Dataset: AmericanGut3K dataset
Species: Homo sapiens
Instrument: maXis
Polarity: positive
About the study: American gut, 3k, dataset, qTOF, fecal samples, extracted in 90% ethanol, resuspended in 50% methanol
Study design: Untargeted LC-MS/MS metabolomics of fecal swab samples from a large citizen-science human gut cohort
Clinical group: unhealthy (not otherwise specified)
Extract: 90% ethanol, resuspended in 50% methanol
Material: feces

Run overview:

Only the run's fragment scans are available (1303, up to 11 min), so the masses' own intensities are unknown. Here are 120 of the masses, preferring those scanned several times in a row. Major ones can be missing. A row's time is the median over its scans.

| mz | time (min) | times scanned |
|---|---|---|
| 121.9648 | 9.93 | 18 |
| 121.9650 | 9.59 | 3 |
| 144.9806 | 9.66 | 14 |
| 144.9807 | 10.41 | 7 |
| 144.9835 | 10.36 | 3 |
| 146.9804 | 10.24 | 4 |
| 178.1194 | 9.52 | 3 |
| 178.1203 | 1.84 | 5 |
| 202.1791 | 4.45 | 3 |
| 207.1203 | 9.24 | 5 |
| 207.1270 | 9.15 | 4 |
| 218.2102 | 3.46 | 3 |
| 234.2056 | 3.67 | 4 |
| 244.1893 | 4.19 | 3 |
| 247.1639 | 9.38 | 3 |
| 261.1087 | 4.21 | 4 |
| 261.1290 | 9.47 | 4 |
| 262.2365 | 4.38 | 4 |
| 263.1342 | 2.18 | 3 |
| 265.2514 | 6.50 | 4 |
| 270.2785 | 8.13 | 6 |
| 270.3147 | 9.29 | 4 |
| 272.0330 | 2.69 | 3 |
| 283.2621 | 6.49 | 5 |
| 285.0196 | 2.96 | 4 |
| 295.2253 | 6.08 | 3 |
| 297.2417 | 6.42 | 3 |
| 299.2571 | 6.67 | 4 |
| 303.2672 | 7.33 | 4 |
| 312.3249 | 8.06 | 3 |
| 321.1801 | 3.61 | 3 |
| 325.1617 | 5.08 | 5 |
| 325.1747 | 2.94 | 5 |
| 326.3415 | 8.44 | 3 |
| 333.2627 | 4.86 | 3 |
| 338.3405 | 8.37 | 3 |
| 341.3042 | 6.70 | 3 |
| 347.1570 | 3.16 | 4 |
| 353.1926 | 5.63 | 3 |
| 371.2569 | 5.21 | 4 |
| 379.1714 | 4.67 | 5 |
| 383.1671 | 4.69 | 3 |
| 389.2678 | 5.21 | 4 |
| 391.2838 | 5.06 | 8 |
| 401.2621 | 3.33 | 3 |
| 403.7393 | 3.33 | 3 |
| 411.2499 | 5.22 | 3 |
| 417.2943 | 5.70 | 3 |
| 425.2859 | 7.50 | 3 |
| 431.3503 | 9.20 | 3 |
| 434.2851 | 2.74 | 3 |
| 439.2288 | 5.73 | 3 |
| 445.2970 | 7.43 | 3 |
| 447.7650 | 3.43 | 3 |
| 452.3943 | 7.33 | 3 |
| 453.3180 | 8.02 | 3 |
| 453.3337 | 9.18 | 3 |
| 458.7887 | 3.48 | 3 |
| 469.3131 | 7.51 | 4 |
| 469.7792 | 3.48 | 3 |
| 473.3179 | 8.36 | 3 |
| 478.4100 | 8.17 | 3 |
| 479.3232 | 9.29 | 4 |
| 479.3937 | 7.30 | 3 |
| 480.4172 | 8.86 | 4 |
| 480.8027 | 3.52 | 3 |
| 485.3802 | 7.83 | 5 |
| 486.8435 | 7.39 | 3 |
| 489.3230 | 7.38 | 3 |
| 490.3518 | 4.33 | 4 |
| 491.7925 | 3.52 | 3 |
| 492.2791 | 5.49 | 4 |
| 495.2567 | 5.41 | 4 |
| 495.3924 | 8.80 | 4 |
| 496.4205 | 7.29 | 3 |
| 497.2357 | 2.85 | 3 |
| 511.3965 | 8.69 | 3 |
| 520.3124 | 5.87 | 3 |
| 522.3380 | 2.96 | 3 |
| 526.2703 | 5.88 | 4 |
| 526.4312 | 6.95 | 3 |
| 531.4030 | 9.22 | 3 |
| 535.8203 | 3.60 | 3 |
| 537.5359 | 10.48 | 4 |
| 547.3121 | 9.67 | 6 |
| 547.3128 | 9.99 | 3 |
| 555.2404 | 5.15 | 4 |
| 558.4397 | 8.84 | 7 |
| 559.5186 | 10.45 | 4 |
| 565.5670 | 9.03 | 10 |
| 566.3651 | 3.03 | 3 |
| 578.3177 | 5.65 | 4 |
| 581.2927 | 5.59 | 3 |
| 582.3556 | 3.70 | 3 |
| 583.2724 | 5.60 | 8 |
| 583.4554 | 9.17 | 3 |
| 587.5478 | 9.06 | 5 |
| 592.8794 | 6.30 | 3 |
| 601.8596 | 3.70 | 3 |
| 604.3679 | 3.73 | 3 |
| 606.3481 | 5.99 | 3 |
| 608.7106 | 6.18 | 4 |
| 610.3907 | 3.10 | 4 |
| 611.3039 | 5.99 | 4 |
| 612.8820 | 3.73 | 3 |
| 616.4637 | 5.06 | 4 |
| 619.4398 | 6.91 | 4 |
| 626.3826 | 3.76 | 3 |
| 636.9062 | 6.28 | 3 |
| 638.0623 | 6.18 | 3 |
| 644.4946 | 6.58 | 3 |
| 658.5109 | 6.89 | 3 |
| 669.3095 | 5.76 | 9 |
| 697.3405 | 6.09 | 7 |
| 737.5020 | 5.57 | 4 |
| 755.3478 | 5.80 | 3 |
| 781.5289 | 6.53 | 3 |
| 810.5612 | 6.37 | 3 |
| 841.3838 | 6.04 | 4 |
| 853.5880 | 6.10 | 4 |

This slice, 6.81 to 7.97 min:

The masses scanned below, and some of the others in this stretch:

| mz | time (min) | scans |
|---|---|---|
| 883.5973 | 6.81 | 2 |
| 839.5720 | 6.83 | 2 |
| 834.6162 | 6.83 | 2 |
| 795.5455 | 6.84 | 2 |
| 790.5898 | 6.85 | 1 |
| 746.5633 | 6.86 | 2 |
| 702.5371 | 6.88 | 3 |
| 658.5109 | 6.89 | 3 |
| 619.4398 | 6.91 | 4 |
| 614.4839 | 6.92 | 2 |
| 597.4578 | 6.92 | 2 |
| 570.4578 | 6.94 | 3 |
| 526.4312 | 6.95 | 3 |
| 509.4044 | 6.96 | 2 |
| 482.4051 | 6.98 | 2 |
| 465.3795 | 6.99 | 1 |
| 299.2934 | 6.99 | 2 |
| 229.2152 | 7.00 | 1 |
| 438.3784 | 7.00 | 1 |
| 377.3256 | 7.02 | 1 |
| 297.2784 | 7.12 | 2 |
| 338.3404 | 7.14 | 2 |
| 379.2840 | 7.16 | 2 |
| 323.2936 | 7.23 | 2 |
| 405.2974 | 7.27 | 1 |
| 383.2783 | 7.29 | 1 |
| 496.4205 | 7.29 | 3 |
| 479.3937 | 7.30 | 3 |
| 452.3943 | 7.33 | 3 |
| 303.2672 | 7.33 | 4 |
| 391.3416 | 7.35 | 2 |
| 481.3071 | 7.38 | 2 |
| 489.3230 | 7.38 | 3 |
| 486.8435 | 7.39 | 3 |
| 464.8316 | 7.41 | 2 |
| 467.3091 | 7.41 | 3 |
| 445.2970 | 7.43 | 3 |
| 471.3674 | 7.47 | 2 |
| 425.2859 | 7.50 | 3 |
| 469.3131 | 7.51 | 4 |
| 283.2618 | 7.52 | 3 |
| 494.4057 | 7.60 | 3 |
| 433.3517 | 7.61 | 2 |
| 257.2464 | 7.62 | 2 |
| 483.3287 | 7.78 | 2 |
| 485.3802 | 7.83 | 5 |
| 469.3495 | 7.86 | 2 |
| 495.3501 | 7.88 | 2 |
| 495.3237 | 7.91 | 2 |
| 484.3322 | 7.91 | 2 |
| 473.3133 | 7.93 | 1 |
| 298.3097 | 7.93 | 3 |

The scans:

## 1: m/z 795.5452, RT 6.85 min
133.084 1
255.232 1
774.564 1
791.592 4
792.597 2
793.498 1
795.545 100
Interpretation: Ion formula C39H80NaO14+; adduct and structure open. This ion alone may not settle the call.

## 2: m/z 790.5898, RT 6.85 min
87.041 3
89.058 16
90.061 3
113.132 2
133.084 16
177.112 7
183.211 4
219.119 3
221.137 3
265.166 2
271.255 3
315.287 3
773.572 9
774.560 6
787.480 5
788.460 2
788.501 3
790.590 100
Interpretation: Ion formula C39H84NO14+; adduct and structure open. This scan alone may not settle the call.

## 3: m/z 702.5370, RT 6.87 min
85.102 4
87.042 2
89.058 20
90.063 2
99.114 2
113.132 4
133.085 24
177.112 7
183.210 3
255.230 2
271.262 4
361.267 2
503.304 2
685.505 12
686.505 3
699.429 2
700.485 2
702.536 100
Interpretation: [M+NH4]+ of C35H72O12; a weak lead is CCCCCCCCCCCCCOCCOCCOCCOCCOCCOCCOCCOCCOCCOCCOCCO or something close to it. (p = 0.51).
Fragment ions:
- m/z 85.102 C6H13+
- m/z 113.132 C8H17+
- m/z 133.085 C6H13O3+
- m/z 177.112 C8H17O4+
- m/z 183.210 C13H27+
- m/z 255.230 C16H31O2+
- m/z 271.262 C17H35O2+
- m/z 503.304 C22H47O12+ loss of C13H29N
- m/z 685.505 C35H73O12+ loss of NH3
- m/z 686.505 C34H72NO12+ loss of CH4
- m/z 702.536 C35H76NO12+ precursor
Ranked candidates for C35H72O12 [M+NH4]+:
- CCCCCCCCCCCCCOCCOCCOCCOCCOCCOCCOCCOCCOCCOCCOCCO 41%
- CC(C)CCCCCCCCCCOCCOCCOCCOCCOCCOCCOCCOCCOCCOCCOCCO 7%
- other 52%

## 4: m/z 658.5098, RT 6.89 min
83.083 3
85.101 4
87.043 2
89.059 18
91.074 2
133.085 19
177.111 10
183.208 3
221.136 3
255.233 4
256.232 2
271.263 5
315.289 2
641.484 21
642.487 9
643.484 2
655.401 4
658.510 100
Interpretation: [M+NH4]+ of C33H68O11; a weak lead is C13-Alcohol-10-ethoxylate, CCCCCCCCCCCCCOCCOCCOCCOCCOCCOCCOCCOCCOCCOCCO or something close to it. (p = 0.52).
Fragment ions:
- m/z 85.101 C6H13+
- m/z 87.043 C4H7O2+
- m/z 89.059 C4H9O2+
- m/z 133.085 C6H13O3+
- m/z 177.111 C8H17O4+
- m/z 255.233 C16H31O2+
- m/z 271.263 C17H35O2+
- m/z 315.289 C19H39O3+
- m/z 641.484 C33H69O11+ loss of NH3
- m/z 658.510 C33H72NO11+ precursor
Ranked candidates for C33H68O11 [M+NH4]+:
- C13-Alcohol-10-ethoxylate, CCCCCCCCCCCCCOCCOCCOCCOCCOCCOCCOCCOCCOCCOCCO 40%
- CC(C)CCCCCCCCCCOCCOCCOCCOCCOCCOCCOCCOCCOCCOCCO 7%
- other 53%

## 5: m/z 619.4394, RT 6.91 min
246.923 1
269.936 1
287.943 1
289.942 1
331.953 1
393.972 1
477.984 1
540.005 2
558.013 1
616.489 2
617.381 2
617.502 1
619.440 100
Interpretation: Tentative composition C31H64NaO10+. This ion alone may not settle the call.

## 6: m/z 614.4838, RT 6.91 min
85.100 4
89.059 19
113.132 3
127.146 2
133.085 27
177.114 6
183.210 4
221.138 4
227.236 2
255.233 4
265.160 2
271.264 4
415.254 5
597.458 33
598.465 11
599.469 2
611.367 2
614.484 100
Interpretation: [M+NH4]+ of C31H64O10; a weak lead is CCCCCCCCCCCCCOCCOCCOCCOCCOCCOCCOCCOCCOCCO or something close to it. (p = 0.51). Likely class: Organooxygen compounds.
Fragment ions:
- m/z 89.059 C4H9O2+
- m/z 113.132 C8H17+
- m/z 133.085 C6H13O3+
- m/z 177.114 C11H15NO+•
- m/z 183.210 C13H27+
- m/z 221.138 C10H21O5+
- m/z 227.236 C15H31O+
- m/z 255.233 C16H31O2+
- m/z 271.264 C17H35O2+
- m/z 415.254 C18H39O10+ loss of C13H29N
- m/z 597.458 C31H65O10+ loss of NH3
- m/z 614.484 C31H68NO10+ precursor
Ranked candidates for C31H64O10 [M+NH4]+:
- CCCCCCCCCCCCCOCCOCCOCCOCCOCCOCCOCCOCCOCCO 37%
- CC(C)CCCCCCCCCCOCCOCCOCCOCCOCCOCCOCCOCCOCCO 6%
- CCCCCCCCCCC(C)COCCOCCOCCOCCOCCOCCOCCOCCOCCO 4%
- other 53%

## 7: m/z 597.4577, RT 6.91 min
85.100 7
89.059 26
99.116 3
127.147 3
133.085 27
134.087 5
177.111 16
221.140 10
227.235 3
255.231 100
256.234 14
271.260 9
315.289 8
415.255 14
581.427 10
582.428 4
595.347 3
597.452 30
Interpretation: Comes out with scan 6, and together they fit one molecule, C31H64O10, as [M+NH4]+ there and [M+H]+ here. That would make the ion C31H65O10+.
Fragment ions:
- m/z 89.059 C4H9O2+
- m/z 133.085 C6H13O3+
- m/z 177.111 C8H17O4+
- m/z 255.231 C16H31O2+
- m/z 315.289 C19H39O3+
- m/z 415.255 C18H39O10+ loss of C13H26
- m/z 581.427 C30H61O10+ loss of CH4
- m/z 597.452 C31H65O10+ precursor
Ranked candidates for C31H64O10 [M+H]+:
- CCCCCCCCCCCCCOCCOCCOCCOCCOCCOCCOCCOCCOCCO 32%
- CC(C)CCCCCCCCCCOCCOCCOCCOCCOCCOCCOCCOCCOCCO 5%
- CCCCCCCCCCC(C)COCCOCCOCCOCCOCCOCCOCCOCCOCCO 4%
- other 59%

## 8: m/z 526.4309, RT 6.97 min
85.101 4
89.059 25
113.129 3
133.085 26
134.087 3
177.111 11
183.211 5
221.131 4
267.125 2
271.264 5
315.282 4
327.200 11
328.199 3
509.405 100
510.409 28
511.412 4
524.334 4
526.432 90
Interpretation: Ion C27H60NO8+, likely [M+NH4]+ of C27H56O8; structure open. (p = 0.90).
Fragment ions:
- m/z 85.101 C6H13+
- m/z 183.211 C13H27+
- m/z 271.264 C17H35O2+
- m/z 327.200 C14H31O8+ loss of C13H29N
- m/z 509.405 C27H57O8+ loss of NH3
- m/z 526.432 C27H60NO8+ precursor
Ranked candidates for C27H56O8 [M+NH4]+:
- CCCCCCCCCCCCCOCCOCCOCCOCCOCCOCCOCCO 23%
- CC(C)CCCCCCCCCCOCCOCCOCCOCCOCCOCCOCCO 16%
- other 61%

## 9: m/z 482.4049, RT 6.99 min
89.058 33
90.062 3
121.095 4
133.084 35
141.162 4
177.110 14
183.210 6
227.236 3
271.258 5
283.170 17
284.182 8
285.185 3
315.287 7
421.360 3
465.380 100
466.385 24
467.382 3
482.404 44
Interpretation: Tentative composition C25H56NO7+. This ion alone may not settle the call.

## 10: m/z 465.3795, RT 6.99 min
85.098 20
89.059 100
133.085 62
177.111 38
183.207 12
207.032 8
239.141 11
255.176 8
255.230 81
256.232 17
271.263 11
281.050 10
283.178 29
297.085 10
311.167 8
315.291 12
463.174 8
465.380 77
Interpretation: Ion C25H53O7+, likely [M+H]+ of C25H52O7; structure open. This scan alone may not settle the call. (p = 0.71).
Fragment ions:
- m/z 255.230 C16H31O2+
- m/z 271.263 C17H35O2+ loss of C8H18O5
- m/z 465.380 C25H53O7+ precursor
Ranked candidates for C25H52O7 [M+H]+:
- CCCCCCCCCCCCCOCCOCCOCCOCCOCCOCCO 25%
- CCCCCCC(CCCCC)COCCOCCOCCOCCOCCOCCO 6%
- CCCCCCCC(CCCCC)OCCOCCOCCOCCOCCOCCO 5%
- CCCCCCCCCCCCCCOCC(O)COCCOCCOCCOCCO 3%
- other 61%

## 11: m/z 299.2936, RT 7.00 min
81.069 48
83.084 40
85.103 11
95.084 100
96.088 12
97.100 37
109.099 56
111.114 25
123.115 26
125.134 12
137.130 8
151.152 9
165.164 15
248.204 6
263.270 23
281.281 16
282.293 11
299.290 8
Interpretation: Tentative composition C19H39O2+. This ion alone may not settle the call.

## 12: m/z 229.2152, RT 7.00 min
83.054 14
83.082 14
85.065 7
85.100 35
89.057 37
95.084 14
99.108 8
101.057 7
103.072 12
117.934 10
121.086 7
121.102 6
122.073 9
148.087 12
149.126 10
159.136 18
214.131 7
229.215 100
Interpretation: Ion C14H29O2+, likely [M+H]+ of C14H28O2; structure open.

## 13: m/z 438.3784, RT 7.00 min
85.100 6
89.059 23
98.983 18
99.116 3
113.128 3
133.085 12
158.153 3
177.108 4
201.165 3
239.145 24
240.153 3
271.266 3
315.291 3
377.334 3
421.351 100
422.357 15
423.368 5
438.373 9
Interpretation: Tentative composition C23H52NO6+. This ion alone may not settle the call. (p = 0.88).
Fragment ions:
- m/z 85.100 C6H13+
- m/z 421.351 C23H49O6+ loss of NH3
- m/z 438.373 C23H52NO6+ precursor

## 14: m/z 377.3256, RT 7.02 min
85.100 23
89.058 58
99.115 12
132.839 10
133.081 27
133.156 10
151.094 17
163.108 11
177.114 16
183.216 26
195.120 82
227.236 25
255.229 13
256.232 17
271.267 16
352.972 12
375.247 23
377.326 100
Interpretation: Ion C21H45O5+, likely [M+H]+ of C21H44O5; structure open. Much of the strong signal is not assigned to this ion.

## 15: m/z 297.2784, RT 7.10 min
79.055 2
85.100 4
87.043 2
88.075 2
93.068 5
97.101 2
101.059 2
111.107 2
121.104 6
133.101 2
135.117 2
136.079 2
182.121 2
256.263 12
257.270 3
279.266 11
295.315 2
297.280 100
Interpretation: Ion C19H37O2+, likely [M+H]+ of C19H36O2; structure open.

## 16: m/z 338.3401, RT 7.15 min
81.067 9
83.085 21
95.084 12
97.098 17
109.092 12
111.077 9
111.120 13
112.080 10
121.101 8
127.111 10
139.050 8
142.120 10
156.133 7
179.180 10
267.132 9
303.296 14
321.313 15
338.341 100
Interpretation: Tentative composition C22H44NO+.

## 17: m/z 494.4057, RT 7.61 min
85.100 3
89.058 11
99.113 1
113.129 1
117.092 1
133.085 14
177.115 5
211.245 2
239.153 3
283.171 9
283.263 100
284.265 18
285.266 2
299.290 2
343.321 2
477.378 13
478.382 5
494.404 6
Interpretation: Ion formula C26H56NO7+; adduct and structure open. Much of the strong signal is not assigned to this ion.

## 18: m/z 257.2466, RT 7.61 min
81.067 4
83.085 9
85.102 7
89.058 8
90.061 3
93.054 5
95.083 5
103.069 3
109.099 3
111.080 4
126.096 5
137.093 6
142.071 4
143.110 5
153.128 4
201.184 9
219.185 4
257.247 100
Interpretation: Ion C16H33O2+, likely [M+H]+ of C16H32O2; structure open.

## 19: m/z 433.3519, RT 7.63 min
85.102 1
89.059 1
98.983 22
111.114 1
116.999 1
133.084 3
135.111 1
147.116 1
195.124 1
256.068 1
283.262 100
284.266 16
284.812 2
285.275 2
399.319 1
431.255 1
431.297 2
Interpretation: [M+H]+ of C24H48O6; probably 2-[2-[2-(2-hydroxyethoxy)ethoxy]ethoxy]ethyl hexadecanoate, CCCCCCCCCCCCCCCC(=O)OCCOCCOCCOCCO or a near isomer. (p = 0.80). Likely class: Fatty Acyls.
Fragment ions:
- m/z 283.262 C18H35O2+ loss of C6H14O4

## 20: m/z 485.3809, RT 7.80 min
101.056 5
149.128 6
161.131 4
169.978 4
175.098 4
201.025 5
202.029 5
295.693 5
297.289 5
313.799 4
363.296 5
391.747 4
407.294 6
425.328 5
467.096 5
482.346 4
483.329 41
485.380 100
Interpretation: Tentative composition C28H53O6+. This scan alone may not settle the call.

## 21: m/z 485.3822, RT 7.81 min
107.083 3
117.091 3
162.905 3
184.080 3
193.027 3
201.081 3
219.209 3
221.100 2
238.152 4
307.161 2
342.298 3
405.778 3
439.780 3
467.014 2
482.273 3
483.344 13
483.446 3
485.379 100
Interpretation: Tentative composition C28H53O6+. This scan alone may not settle the call.

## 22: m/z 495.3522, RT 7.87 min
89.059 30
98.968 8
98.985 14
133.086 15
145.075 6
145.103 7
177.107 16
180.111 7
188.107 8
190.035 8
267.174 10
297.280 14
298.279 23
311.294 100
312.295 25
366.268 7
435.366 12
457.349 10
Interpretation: Tentative composition C24H52N2O6P+. This scan alone may not settle the call. (p = 0.68).
Fragment ions:
- m/z 98.985 H4O4P+
- m/z 145.075 C9H9N2+
- m/z 188.107 C12H14NO+
- m/z 267.174 C19H23O+
- m/z 297.280 C19H37O2+ loss of C5H15N2O4P
- m/z 311.294 C20H39O2+ loss of C4H13N2O4P

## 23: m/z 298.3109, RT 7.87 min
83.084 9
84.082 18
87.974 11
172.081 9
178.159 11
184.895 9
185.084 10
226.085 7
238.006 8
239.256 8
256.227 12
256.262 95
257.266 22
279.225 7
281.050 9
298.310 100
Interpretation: Ion C19H40NO+, likely [M+H]+ of C19H39NO; structure open. (p = 0.86).
Fragment ions:
- m/z 83.084 C6H11+
- m/z 256.262 C16H34NO+ loss of C3H6
- m/z 298.310 C19H40NO+ precursor
Ranked candidates for C19H39NO [M+H]+:
- Hexadecanoic acid propylamide, CCCCCCCCCCCCCCCC(=O)NCCC 17%
- Palmitoylisopropylamide, CCCCCCCCCCCCCCCC(=O)NC(C)C 14%
- 2,6,8,10-tetramethyl-4-(propan-2-ylamino)dodecan-3-one, CCC(C)CC(C)CC(C)CC(NC(C)C)C(=O)C(C)C 4%
- other 65%

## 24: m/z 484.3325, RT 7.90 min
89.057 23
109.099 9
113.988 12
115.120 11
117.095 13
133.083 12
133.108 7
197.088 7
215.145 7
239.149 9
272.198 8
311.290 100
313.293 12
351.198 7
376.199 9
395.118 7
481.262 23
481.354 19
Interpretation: Unknown.

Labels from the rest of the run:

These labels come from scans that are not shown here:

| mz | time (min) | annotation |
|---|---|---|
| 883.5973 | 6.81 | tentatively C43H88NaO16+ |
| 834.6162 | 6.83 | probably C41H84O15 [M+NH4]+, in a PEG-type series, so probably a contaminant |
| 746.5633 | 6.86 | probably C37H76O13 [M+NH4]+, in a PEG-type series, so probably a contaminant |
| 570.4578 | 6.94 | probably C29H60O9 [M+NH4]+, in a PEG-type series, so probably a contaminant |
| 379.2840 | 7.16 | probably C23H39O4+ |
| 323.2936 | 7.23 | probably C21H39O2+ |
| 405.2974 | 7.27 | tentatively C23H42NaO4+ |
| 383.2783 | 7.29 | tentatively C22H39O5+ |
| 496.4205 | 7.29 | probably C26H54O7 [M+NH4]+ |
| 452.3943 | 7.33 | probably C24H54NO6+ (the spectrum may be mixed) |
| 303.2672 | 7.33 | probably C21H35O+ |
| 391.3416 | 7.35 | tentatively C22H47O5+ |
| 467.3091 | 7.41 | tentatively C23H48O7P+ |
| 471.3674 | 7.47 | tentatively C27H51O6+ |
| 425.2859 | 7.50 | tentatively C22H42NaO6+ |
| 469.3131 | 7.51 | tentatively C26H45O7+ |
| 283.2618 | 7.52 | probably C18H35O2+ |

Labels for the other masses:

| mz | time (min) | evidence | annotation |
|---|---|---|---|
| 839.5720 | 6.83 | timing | probably [M+Na]+ of the molecule that gives 834.6162 (C41H84O15), in a PEG-type series, so probably a contaminant |
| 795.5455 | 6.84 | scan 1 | probably C39H80NaO14+ |
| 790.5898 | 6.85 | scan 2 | probably C39H84NO14+, in a PEG-type series, so probably a contaminant |
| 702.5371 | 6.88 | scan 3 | tentatively CCCCCCCCCCCCCOCCOCCOCCOCCOCCOCCOCCOCCOCCOCCOCCO or an isomer, C35H72O12 [M+NH4]+, usually a lab contaminant |
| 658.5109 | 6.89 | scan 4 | tentatively C13-Alcohol-10-ethoxylate or an isomer, C33H68O11 [M+NH4]+, usually a lab contaminant |
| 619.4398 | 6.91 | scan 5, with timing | probably [M+Na]+ of the molecule that gives 614.4839 (tentatively CCCCCCCCCCCCCOCCOCCOCCOCCOCCOCCOCCOCCOCCO or an isomer), usually a lab contaminant |
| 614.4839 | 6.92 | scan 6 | tentatively CCCCCCCCCCCCCOCCOCCOCCOCCOCCOCCOCCOCCOCCO or an isomer, C31H64O10 [M+NH4]+, usually a lab contaminant |
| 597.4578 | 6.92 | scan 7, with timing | probably [M+H]+ of the molecule that gives 614.4839 (tentatively CCCCCCCCCCCCCOCCOCCOCCOCCOCCOCCOCCOCCOCCO or an isomer), usually a lab contaminant |
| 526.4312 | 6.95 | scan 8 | probably C27H56O8 [M+NH4]+, in a PEG-type series, so probably a contaminant |
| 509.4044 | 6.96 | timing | probably [M+H]+ of the molecule that gives 526.4312 (C27H56O8), in a PEG-type series, so probably a contaminant |
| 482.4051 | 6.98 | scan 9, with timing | probably [M+NH4]+ of the molecule that gives 465.3795 (C25H52O7) |
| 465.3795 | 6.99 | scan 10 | probably C25H52O7 [M+H]+ |
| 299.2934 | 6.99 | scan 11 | tentatively C19H39O2+ |
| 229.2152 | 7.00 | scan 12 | probably C14H28O2 [M+H]+ |
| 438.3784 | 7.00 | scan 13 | tentatively C23H52NO6+, in a PEG-type series, so probably a contaminant |
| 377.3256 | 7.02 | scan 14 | probably C21H44O5 [M+H]+ (the spectrum may be mixed) |
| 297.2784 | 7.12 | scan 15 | probably C19H36O2 [M+H]+ |
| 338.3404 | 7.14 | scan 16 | tentatively C22H44NO+ |
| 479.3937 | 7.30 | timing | probably [M+H]+ of the molecule that gives 496.4205 (C26H54O7) |
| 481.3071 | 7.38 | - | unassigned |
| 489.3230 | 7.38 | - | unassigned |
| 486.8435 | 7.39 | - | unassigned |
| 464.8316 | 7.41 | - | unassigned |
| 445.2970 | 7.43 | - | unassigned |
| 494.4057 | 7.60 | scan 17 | probably C26H56NO7+ (the spectrum may be mixed) |
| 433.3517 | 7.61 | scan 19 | likely 2-[2-[2-(2-hydroxyethoxy)ethoxy]ethoxy]ethyl hexadecanoate or an isomer, C24H48O6 [M+H]+, usually a lab contaminant |
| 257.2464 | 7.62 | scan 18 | probably C16H32O2 [M+H]+ |
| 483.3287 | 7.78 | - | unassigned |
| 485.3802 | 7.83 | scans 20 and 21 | tentatively C28H53O6+ |
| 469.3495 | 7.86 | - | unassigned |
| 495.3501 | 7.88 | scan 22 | tentatively C24H52N2O6P+ |
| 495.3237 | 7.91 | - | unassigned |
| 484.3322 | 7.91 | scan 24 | unassigned |
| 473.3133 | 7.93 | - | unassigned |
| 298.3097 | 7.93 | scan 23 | probably C19H39NO [M+H]+ |

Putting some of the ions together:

- At 6.83 min, 2 masses probably come from one molecule, C41H84O15, in a PEG-type series, so probably a contaminant: 834.6162 [M+NH4]+ and 839.5720 [M+Na]+.
- At 6.92 min, 3 masses probably come from one molecule, tentatively CCCCCCCCCCCCCOCCOCCOCCOCCOCCOCCOCCOCCOCCO or an isomer (C31H64O10), usually a lab contaminant: 614.4839 [M+NH4]+, 597.4578 [M+H]+ and 619.4398 [M+Na]+.
- At 6.95 min, 2 masses probably come from one molecule, C27H56O8, in a PEG-type series, so probably a contaminant: 526.4312 [M+NH4]+ and 509.4044 [M+H]+.
- At 6.99 min, 2 masses probably come from one molecule, C25H52O7: 465.3795 [M+H]+ and 482.4051 [M+NH4]+.
- At 7.29 min, 2 masses probably come from one molecule, C26H54O7: 496.4205 [M+NH4]+ and 479.3937 [M+H]+.